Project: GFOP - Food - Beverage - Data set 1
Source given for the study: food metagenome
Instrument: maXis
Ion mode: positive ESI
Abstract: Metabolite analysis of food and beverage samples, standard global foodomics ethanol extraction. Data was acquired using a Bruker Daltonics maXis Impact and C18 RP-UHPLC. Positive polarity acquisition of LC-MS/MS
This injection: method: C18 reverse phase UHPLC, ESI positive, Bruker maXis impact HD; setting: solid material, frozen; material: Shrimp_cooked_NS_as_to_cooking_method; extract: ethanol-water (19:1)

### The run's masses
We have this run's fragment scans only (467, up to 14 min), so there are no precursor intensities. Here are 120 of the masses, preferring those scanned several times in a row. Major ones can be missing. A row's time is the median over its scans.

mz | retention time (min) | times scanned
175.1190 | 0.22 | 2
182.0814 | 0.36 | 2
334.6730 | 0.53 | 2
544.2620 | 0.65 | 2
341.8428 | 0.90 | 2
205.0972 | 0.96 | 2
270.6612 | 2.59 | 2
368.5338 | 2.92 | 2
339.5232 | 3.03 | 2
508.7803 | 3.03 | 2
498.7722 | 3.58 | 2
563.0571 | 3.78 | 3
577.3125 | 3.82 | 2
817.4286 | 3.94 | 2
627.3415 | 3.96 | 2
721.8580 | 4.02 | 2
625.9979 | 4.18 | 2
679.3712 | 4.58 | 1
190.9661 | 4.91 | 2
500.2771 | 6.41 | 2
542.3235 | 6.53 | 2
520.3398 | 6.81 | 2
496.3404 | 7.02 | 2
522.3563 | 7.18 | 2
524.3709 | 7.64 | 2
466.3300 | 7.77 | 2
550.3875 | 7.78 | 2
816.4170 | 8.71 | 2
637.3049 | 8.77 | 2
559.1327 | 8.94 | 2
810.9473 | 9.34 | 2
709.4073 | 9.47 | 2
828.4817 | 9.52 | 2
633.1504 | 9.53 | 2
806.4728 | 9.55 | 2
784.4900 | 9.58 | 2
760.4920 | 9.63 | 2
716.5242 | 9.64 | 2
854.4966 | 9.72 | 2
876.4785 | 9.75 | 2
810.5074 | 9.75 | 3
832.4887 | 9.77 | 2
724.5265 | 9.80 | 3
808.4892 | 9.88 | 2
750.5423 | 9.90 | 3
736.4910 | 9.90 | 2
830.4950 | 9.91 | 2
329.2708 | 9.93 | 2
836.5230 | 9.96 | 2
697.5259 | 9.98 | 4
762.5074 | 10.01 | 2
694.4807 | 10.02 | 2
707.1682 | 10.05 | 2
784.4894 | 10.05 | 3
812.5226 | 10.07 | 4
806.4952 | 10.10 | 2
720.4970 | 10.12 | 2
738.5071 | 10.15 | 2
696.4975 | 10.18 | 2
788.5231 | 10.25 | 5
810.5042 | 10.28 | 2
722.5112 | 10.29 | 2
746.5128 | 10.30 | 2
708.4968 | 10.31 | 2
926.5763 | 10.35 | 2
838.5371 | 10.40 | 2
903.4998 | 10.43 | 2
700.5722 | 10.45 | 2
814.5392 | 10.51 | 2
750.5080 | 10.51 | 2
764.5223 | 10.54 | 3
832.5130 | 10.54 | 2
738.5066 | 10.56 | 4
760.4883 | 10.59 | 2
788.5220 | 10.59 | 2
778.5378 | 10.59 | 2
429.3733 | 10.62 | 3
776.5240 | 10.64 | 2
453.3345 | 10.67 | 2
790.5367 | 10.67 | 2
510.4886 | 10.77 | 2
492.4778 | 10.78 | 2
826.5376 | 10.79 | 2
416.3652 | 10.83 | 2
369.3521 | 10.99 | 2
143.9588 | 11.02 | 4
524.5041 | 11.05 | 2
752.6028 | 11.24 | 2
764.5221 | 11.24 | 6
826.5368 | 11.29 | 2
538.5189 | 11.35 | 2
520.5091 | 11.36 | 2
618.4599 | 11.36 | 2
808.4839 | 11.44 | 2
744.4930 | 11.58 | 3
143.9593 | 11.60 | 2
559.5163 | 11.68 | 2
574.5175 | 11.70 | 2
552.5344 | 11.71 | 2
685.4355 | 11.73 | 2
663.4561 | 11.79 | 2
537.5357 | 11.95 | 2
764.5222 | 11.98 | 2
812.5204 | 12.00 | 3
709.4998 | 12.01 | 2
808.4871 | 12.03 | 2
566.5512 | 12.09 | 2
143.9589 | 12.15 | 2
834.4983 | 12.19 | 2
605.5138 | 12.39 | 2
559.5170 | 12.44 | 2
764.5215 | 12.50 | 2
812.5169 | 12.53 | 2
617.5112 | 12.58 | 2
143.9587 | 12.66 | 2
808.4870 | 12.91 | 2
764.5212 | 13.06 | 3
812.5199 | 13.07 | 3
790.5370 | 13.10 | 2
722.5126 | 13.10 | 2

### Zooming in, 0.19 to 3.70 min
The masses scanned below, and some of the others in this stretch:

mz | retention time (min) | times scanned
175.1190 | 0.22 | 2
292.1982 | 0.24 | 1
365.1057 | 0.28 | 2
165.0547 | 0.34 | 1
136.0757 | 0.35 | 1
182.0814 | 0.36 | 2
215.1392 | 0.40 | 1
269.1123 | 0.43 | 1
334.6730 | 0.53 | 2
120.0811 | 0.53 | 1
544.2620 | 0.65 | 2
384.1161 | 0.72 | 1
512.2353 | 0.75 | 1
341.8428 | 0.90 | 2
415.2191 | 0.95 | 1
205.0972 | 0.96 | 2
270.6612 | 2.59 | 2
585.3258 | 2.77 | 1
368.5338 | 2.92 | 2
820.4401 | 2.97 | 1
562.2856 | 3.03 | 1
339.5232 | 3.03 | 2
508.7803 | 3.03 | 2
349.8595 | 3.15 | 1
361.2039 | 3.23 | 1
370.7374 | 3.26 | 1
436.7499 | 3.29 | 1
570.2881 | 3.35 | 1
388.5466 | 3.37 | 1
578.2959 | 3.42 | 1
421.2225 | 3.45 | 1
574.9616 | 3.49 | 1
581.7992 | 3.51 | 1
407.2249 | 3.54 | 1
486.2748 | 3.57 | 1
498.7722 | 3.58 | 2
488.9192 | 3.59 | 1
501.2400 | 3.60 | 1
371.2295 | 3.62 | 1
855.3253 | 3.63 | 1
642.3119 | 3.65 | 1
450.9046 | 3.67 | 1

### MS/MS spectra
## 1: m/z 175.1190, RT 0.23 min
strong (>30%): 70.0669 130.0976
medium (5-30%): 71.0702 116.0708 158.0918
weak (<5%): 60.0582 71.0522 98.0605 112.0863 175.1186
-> The ion is C6H15N4O2+. This scan alone may not settle the call. Some main peaks are unassigned, so the spectrum may be mixed.

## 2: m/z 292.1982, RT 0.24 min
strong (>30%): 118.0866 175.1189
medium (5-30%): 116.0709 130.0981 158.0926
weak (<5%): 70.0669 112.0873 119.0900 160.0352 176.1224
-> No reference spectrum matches. Formula candidates: C11H26N5O4+, score 0.65. The first would be C11H25N5O4 as [M+H]+. Under C11H26N5O4+: fragment formulas: 175.1189 C6H15N4O2+, 158.0926 C6H12N3O2+, 130.0981 C5H12N3O+, 118.0866 C5H12NO2+, 116.0709 C5H10NO2+.

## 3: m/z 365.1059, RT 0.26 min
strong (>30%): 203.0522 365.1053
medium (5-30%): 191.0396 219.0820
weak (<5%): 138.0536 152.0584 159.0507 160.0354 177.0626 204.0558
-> C12H22NaO11+; most likely C12H22O11 as [M+Na]+. No structure assigned. (p = 0.81).
Peak assignments:
- 203.0522 = C6H12NaO6+
- 365.1053 = precursor

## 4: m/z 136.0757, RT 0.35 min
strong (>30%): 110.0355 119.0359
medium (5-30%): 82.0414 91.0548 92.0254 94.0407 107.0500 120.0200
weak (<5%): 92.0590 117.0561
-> Ion formula probably C8H10NO+. This scan alone may not settle the call.

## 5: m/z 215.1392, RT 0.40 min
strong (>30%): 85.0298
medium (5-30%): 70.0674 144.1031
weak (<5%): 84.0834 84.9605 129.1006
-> The ion is C10H19N2O3+. This scan alone may not settle the call.

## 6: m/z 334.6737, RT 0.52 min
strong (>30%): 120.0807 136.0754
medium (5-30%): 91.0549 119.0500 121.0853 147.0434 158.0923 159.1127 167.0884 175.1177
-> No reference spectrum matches. No formula scored well. Low-mass fragments fit 120.0807 C8H10N+, 91.0549 C7H7+.

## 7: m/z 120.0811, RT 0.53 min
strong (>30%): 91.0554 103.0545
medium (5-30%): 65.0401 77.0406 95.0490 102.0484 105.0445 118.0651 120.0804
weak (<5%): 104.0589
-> The ion is C8H10N+. This scan alone may not settle the call. (p = 0.98).
Peak assignments:
- 91.0554 = C7H7+
- 103.0545 = C8H7+
- 120.0804 = precursor

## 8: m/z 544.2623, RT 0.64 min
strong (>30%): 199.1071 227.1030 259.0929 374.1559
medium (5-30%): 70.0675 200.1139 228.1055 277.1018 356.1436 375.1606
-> Tentatively CC(NC(=O)C(N)C(C)C)C(=O)N1CCCC1C(=O)NC(CCC(=O)O)C(=O)NC(CCC(=O)O)C(=O)O or a related isomer (C23H37N5O10, [M+H]+). (p = 0.62). Likely class: Polypeptides.
Peak assignments:
- 199.1071 = C7H13N5O2+•
- 200.1139 = C7H14N5O2+
- 227.1030 = C10H15N2O4+
- 259.0929 = C10H15N2O6+
- 374.1559 = C15H24N3O8+

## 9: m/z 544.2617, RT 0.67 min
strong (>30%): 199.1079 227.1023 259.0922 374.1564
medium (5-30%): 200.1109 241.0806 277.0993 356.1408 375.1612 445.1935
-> Tentatively CC(NC(=O)C(N)C(C)C)C(=O)N1CCCC1C(=O)NC(CCC(=O)O)C(=O)NC(CCC(=O)O)C(=O)O or a related isomer (C23H37N5O10, [M+H]+). (p = 0.62). Likely class: Polypeptides.
Peak assignments:
- 199.1079 = C9H15N2O3+
- 227.1023 = C10H15N2O4+
- 259.0922 = C10H15N2O6+
- 277.0993 = C5H17N4O9+
- 356.1408 = C10H22N5O9+
- 374.1564 = C15H24N3O8+
- 445.1935 = C18H29N4O9+

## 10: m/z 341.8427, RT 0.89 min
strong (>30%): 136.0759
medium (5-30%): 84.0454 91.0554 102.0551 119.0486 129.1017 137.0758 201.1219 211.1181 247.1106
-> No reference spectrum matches. No formula scored well. Low-mass fragments fit 136.0759 C8H10NO+, 102.0551 C4H8NO2+.

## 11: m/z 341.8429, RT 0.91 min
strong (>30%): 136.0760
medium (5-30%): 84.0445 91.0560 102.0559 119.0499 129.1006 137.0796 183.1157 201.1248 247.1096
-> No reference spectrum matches. No formula scored well. Low-mass fragments fit 136.0760 C8H10NO+, 84.0445 C4H6NO+.

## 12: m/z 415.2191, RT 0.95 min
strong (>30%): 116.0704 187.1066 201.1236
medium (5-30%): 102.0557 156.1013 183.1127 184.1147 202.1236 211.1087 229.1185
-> Ion formula probably C18H31N4O7+. (p = 0.86).
Peak assignments:
- 102.0557 = C4H8NO2+
- 116.0704 = C5H10NO2+
- 156.1013 = C8H14NO2+
- 183.1127 = C9H15N2O2+
- 201.1236 = C9H17N2O3+
- 202.1236 = C13H16NO+
- 211.1087 = C10H15N2O3+
- 229.1185 = C10H17N2O4+

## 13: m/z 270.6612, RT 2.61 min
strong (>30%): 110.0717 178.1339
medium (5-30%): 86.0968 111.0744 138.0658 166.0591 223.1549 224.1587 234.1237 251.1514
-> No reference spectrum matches. No formula scored well.

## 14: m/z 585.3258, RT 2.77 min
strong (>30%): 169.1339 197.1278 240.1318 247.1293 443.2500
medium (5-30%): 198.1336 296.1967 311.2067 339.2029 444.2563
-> C26H45N6O9+; most likely C26H44N6O9 as [M+H]+. No structure assigned. This scan alone may not settle the call. (p = 0.87).
Peak assignments:
- 169.1339 = C9H17N2O+
- 197.1278 = C8H15N5O+•
- 247.1293 = C10H19N2O5+
- 296.1967 = C15H26N3O3+
- 311.2067 = C14H31O7+
- 443.2500 = C20H35N4O7+
Candidates for C26H44N6O9 [M+H]+, with the chance of each:
- CCC(C)C(NC(=O)C(N)C(C)C)C(=O)N1CCCC1C(=O)NC(CCC(N)=O)C(=O)NC(CCC(=O)O)C(=O)O (in silico): 0.11
- something else: 0.89

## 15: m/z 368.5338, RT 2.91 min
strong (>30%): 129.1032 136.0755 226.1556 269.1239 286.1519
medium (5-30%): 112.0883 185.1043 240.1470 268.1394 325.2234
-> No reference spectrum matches. No formula scored well. Low-mass fragments fit 129.1032 C6H13N2O+.

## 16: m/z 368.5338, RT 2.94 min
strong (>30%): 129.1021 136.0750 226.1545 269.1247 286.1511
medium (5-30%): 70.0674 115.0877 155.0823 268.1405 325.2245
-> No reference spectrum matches. No formula scored well. Low-mass fragments fit 155.0823 C7H11N2O2+.

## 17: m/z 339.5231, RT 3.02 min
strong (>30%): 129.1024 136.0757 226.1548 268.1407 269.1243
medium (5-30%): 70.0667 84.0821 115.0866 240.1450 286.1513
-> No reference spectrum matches. No formula scored well. Low-mass fragments fit 129.1024 C6H13N2O+, 115.0866 C5H11N2O+.

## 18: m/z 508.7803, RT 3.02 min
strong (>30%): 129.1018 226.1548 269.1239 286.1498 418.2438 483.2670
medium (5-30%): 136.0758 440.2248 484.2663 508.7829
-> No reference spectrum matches. No formula scored well. Low-mass fragments fit 136.0758 C8H10NO+.

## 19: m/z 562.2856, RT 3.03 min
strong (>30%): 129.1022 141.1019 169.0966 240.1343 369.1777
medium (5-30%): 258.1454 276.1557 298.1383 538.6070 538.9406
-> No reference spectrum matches. No formula scored well.

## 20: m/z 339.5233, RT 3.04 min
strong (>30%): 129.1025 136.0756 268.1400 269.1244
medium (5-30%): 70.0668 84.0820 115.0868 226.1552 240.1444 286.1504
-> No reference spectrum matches. No formula scored well. Low-mass fragments fit 129.1025 C6H13N2O+, 115.0868 C5H11N2O+.

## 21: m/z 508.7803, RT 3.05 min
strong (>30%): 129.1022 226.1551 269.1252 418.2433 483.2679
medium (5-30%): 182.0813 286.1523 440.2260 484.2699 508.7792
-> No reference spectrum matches. No formula scored well.

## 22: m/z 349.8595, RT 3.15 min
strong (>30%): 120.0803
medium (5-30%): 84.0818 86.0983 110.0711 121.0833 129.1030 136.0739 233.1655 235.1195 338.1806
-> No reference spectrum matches. No formula scored well. Low-mass fragments fit 129.1030 C6H13N2O+, 120.0803 C8H10N+, 110.0711 C5H8N3+.

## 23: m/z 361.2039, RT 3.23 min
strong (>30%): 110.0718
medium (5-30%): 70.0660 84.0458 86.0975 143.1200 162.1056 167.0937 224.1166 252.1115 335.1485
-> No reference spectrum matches. No formula scored well. Low-mass fragments fit 70.0660 C4H8N+.

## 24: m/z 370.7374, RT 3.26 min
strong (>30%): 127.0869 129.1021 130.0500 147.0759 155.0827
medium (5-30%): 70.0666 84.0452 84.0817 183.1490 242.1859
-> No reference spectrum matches. No formula scored well. Low-mass fragments fit 130.0500 C5H8NO3+, 127.0869 C6H11N2O+, 84.0452 C4H6NO+.

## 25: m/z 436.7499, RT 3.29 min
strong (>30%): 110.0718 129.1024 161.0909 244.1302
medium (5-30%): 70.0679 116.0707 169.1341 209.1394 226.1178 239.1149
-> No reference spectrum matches. No formula scored well. Low-mass fragments fit 169.1341 C9H17N2O+, 129.1024 C6H13N2O+, 116.0707 C5H10NO2+.

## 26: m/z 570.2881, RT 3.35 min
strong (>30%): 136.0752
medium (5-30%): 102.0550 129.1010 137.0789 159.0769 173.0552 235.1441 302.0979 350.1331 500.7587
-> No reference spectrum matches. No formula scored well. Low-mass fragments fit 159.0769 C6H11N2O3+, 102.0550 C4H8NO2+.

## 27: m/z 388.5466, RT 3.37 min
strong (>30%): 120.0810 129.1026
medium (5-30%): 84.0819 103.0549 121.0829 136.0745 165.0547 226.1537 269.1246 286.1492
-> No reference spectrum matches. No formula scored well. Low-mass fragments fit 129.1026 C6H13N2O+, 120.0810 C8H10N+, 103.0549 C8H7+.

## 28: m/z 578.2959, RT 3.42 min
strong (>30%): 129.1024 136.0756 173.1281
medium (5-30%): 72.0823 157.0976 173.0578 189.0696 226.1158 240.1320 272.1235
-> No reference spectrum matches. No formula scored well. Low-mass fragments fit 157.0976 C7H13N2O2+, 129.1024 C6H13N2O+.

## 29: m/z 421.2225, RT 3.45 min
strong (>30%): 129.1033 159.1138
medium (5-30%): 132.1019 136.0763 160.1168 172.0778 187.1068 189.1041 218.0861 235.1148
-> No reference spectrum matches. No formula scored well. Low-mass fragments fit 136.0763 C8H10NO+.

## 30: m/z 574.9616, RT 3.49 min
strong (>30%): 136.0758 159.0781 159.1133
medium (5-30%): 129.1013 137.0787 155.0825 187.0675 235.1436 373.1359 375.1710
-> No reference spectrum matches. No formula scored well. Low-mass fragments fit 159.1133 C7H15N2O2+, 136.0758 C8H10NO+.

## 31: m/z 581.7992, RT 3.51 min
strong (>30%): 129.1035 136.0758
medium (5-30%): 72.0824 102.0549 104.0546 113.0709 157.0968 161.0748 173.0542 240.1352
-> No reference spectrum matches. No formula scored well. Low-mass fragments fit 136.0758 C8H10NO+, 113.0709 C5H9N2O+, 102.0549 C4H8NO2+.

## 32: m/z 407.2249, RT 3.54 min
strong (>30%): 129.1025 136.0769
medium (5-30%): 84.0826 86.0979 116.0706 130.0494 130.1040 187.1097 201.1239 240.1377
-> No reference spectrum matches. No formula scored well. Low-mass fragments fit 130.0494 C5H8NO3+, 129.1025 C6H13N2O+, 116.0706 C5H10NO2+.

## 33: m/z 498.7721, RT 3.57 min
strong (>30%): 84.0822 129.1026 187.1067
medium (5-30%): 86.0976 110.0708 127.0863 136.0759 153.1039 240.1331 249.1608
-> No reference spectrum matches. No formula scored well. Low-mass fragments fit 136.0759 C8H10NO+, 129.1026 C6H13N2O+, 110.0708 C5H8N3+.

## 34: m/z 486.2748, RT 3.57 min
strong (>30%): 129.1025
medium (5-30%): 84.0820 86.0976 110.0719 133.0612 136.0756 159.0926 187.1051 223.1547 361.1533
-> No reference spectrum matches. No formula scored well. Low-mass fragments fit 159.0926 C10H11N2+, 129.1025 C6H13N2O+.

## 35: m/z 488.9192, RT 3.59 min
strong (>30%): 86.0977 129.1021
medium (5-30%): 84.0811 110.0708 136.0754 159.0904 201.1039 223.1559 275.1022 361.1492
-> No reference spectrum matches. No formula scored well. Low-mass fragments fit 110.0708 C5H8N3+, 84.0811 C5H10N+.

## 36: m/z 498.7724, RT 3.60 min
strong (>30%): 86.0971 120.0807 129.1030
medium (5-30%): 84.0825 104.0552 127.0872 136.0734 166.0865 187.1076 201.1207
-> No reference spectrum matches. No formula scored well. Low-mass fragments fit 129.1030 C6H13N2O+, 127.0872 C6H11N2O+, 120.0807 C8H10N+, 86.0971 C5H12N+.

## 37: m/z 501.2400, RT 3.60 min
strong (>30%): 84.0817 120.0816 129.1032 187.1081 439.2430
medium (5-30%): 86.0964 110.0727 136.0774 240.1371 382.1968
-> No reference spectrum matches. No formula scored well. Low-mass fragments fit 129.1032 C6H13N2O+, 120.0816 C8H10N+, 86.0964 C5H12N+.

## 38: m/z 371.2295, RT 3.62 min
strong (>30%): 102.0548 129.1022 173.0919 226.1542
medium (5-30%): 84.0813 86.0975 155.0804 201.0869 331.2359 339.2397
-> Ion formula probably C17H31N4O5+. (p = 0.54).
Peak assignments:
- 84.0813 = C5H10N+
- 86.0975 = C5H12N+
- 102.0548 = C4H8NO2+
- 129.1022 = C6H13N2O+
- 173.0919 = C7H13N2O3+
- 201.0869 = C8H13N2O4+

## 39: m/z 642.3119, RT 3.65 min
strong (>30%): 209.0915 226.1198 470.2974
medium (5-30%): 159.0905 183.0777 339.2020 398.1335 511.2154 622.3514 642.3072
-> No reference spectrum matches. No formula scored well.

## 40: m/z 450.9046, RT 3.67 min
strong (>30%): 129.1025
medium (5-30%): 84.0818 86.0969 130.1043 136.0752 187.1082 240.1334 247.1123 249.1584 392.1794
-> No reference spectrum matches. No formula scored well. Low-mass fragments fit 129.1025 C6H13N2O+, 86.0969 C5H12N+.

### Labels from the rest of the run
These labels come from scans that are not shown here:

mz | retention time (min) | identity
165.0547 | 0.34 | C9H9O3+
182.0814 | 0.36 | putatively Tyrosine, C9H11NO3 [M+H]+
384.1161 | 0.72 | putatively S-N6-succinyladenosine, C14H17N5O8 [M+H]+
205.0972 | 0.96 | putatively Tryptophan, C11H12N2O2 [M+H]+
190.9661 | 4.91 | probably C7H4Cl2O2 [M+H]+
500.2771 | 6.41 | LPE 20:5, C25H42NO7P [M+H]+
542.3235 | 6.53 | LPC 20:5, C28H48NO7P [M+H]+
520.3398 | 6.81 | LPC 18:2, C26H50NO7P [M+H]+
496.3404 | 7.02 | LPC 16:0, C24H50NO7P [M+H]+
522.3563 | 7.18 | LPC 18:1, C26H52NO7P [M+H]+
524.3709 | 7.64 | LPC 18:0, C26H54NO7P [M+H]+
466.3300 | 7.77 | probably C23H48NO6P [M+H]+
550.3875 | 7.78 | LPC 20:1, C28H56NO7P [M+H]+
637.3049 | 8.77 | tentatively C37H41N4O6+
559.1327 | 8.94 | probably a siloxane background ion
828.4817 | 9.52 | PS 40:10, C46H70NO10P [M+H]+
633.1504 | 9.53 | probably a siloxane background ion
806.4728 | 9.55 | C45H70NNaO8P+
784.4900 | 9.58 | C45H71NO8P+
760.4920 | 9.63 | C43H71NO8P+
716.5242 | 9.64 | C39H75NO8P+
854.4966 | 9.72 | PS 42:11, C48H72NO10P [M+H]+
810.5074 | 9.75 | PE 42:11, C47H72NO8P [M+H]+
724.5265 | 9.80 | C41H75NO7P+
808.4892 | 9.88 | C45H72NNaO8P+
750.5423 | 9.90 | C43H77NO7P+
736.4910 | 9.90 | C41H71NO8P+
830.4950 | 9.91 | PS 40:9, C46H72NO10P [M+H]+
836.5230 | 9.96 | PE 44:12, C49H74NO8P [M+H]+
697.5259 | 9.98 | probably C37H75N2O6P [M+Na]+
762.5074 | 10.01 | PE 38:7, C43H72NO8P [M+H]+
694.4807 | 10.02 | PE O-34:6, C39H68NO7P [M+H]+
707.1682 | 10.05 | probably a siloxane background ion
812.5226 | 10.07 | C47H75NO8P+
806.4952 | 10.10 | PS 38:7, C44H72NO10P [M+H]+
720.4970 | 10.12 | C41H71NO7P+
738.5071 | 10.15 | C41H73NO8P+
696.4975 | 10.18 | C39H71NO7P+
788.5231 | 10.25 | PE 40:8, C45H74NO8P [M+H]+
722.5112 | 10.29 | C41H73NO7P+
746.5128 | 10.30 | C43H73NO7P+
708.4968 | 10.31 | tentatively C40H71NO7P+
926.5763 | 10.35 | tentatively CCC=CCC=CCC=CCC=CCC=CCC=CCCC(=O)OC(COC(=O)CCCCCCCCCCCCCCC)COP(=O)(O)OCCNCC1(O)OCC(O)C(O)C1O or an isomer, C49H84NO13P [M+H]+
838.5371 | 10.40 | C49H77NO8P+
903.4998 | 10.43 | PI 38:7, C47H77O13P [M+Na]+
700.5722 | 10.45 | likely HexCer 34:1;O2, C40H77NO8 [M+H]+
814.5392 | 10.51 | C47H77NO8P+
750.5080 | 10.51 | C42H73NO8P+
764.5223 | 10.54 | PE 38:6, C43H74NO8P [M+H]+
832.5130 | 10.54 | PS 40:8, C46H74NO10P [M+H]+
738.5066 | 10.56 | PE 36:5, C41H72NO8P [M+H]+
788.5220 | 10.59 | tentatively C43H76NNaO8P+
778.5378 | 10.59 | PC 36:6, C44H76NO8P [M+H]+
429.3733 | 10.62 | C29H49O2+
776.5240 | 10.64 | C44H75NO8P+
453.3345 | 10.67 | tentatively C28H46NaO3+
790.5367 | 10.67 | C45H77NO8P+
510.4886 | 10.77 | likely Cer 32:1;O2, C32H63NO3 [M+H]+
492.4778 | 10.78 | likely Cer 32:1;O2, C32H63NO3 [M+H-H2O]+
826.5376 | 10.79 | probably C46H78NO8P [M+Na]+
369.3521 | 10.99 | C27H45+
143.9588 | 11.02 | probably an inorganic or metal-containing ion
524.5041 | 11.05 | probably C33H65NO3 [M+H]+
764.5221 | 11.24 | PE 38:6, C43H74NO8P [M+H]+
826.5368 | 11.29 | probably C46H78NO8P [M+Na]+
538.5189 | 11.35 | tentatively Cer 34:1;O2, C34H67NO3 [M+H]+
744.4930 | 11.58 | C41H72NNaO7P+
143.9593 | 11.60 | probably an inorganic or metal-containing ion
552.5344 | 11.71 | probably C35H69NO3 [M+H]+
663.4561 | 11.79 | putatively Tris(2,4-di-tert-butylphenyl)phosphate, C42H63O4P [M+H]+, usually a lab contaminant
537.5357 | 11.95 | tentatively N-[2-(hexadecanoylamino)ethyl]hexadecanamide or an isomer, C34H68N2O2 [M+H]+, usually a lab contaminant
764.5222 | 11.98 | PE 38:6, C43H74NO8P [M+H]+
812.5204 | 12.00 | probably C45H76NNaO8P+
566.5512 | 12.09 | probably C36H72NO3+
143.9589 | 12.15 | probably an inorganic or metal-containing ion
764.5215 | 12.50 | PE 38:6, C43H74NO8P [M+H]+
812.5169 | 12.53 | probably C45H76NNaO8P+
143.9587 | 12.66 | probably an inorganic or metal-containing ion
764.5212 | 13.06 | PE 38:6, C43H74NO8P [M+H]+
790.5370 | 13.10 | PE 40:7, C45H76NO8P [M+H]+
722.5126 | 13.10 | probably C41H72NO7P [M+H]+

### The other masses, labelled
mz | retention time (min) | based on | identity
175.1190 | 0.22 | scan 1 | probably C6H15N4O2+ (the spectrum may be mixed)
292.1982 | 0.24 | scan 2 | unlabelled
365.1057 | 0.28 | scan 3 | probably C12H22O11 [M+Na]+
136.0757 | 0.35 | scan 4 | tentatively C8H10NO+
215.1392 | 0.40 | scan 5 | probably C10H19N2O3+
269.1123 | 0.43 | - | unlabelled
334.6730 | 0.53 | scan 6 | unlabelled
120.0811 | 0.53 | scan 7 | probably C8H10N+
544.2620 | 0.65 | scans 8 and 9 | tentatively CC(NC(=O)C(N)C(C)C)C(=O)N1CCCC1C(=O)NC(CCC(=O)O)C(=O)NC(CCC(=O)O)C(=O)O or an isomer, C23H37N5O10 [M+H]+
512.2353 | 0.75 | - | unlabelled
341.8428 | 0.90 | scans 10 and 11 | unlabelled
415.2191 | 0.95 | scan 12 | tentatively C18H31N4O7+
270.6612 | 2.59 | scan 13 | unlabelled
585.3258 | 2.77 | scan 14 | probably C26H44N6O9 [M+H]+
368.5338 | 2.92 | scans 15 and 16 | unlabelled
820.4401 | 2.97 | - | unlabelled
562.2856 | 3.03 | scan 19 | unlabelled
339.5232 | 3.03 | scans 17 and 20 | unlabelled
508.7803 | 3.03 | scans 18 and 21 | unlabelled
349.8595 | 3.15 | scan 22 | unlabelled
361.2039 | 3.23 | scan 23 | unlabelled
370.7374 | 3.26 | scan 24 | unlabelled
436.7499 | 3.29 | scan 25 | unlabelled
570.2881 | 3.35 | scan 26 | unlabelled
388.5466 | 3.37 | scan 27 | unlabelled
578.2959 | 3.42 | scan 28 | unlabelled
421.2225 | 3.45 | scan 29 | unlabelled
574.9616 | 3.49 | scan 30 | unlabelled
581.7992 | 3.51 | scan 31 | unlabelled
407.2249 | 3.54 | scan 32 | unlabelled
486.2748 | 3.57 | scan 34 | unlabelled
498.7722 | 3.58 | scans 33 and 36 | unlabelled
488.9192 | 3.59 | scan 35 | unlabelled
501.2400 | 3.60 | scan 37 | unlabelled
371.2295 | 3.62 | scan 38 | tentatively C17H31N4O5+
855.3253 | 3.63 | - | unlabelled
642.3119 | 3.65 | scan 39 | unlabelled
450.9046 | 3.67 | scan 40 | unlabelled
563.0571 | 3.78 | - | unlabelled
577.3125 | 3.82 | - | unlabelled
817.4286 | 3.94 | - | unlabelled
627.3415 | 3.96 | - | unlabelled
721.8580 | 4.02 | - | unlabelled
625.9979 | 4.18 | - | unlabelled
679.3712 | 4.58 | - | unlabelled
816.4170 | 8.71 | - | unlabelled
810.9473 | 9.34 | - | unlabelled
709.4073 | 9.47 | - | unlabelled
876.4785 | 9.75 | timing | probably [M+Na]+ of the molecule that gives 854.4966 (PS 42:11)
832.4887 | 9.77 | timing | probably [M+Na]+ of the molecule that gives 810.5074 (PE 42:11)
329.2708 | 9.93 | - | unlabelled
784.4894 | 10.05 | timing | probably [M+Na]+ of the molecule that gives 762.5074 (PE 38:7)
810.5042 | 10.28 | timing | probably [M+Na]+ of the molecule that gives 788.5231 (PE 40:8)
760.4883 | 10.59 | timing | probably [M+Na]+ of the molecule that gives 738.5066 (PE 36:5)
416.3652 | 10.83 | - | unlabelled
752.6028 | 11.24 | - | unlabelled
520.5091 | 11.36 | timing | probably [M+H-H2O]+ of the molecule that gives 538.5189 (tentatively Cer 34:1;O2)
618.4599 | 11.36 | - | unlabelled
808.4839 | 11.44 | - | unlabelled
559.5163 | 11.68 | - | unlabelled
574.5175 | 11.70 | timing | probably [M+Na]+ of the molecule that gives 552.5344 (C35H69NO3)
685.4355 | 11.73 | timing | probably [M+Na]+ of the molecule that gives 663.4561 (putatively Tris(2,4-di-tert-butylphenyl)phosphate), usually a lab contaminant
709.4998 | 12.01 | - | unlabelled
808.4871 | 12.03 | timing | probably [M+2Na-H]+ of the molecule that gives 764.5222 (PE 38:6)
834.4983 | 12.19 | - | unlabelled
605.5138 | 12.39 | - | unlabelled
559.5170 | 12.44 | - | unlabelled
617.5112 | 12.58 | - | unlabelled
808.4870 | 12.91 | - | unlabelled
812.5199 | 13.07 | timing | probably [M+Na]+ of the molecule that gives 790.5370 (PE 40:7)

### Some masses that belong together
- At 9.72 min, 2 masses probably come from one molecule, PS 42:11 (C48H72NO10P): 854.4966 [M+H]+ and 876.4785 [M+Na]+.
- At 9.75 min, 2 masses probably come from one molecule, PE 42:11 (C47H72NO8P): 810.5074 [M+H]+ and 832.4887 [M+Na]+.
- At 10.01 min, 2 masses probably come from one molecule, PE 38:7 (C43H72NO8P): 762.5074 [M+H]+ and 784.4894 [M+Na]+.
- At 10.25 min, 2 masses probably come from one molecule, PE 40:8 (C45H74NO8P): 788.5231 [M+H]+ and 810.5042 [M+Na]+.
- At 10.56 min, 2 masses probably come from one molecule, PE 36:5 (C41H72NO8P): 738.5066 [M+H]+ and 760.4883 [M+Na]+.
- At 11.35 min, 2 masses probably come from one molecule, tentatively Cer 34:1;O2 (C34H67NO3): 538.5189 [M+H]+ and 520.5091 [M+H-H2O]+.
- At 11.71 min, 2 masses probably come from one molecule, C35H69NO3: 552.5344 [M+H]+ and 574.5175 [M+Na]+.
- At 11.79 min, 2 masses probably come from one molecule, putatively Tris(2,4-di-tert-butylphenyl)phosphate (C42H63O4P), usually a lab contaminant: 663.4561 [M+H]+ and 685.4355 [M+Na]+.
- At 11.98 min, 2 masses probably come from one molecule, PE 38:6 (C43H74NO8P): 764.5222 [M+H]+ and 808.4871 [M+2Na-H]+.
- At 13.10 min, 2 masses probably come from one molecule, PE 40:7 (C45H76NO8P): 790.5370 [M+H]+ and 812.5199 [M+Na]+.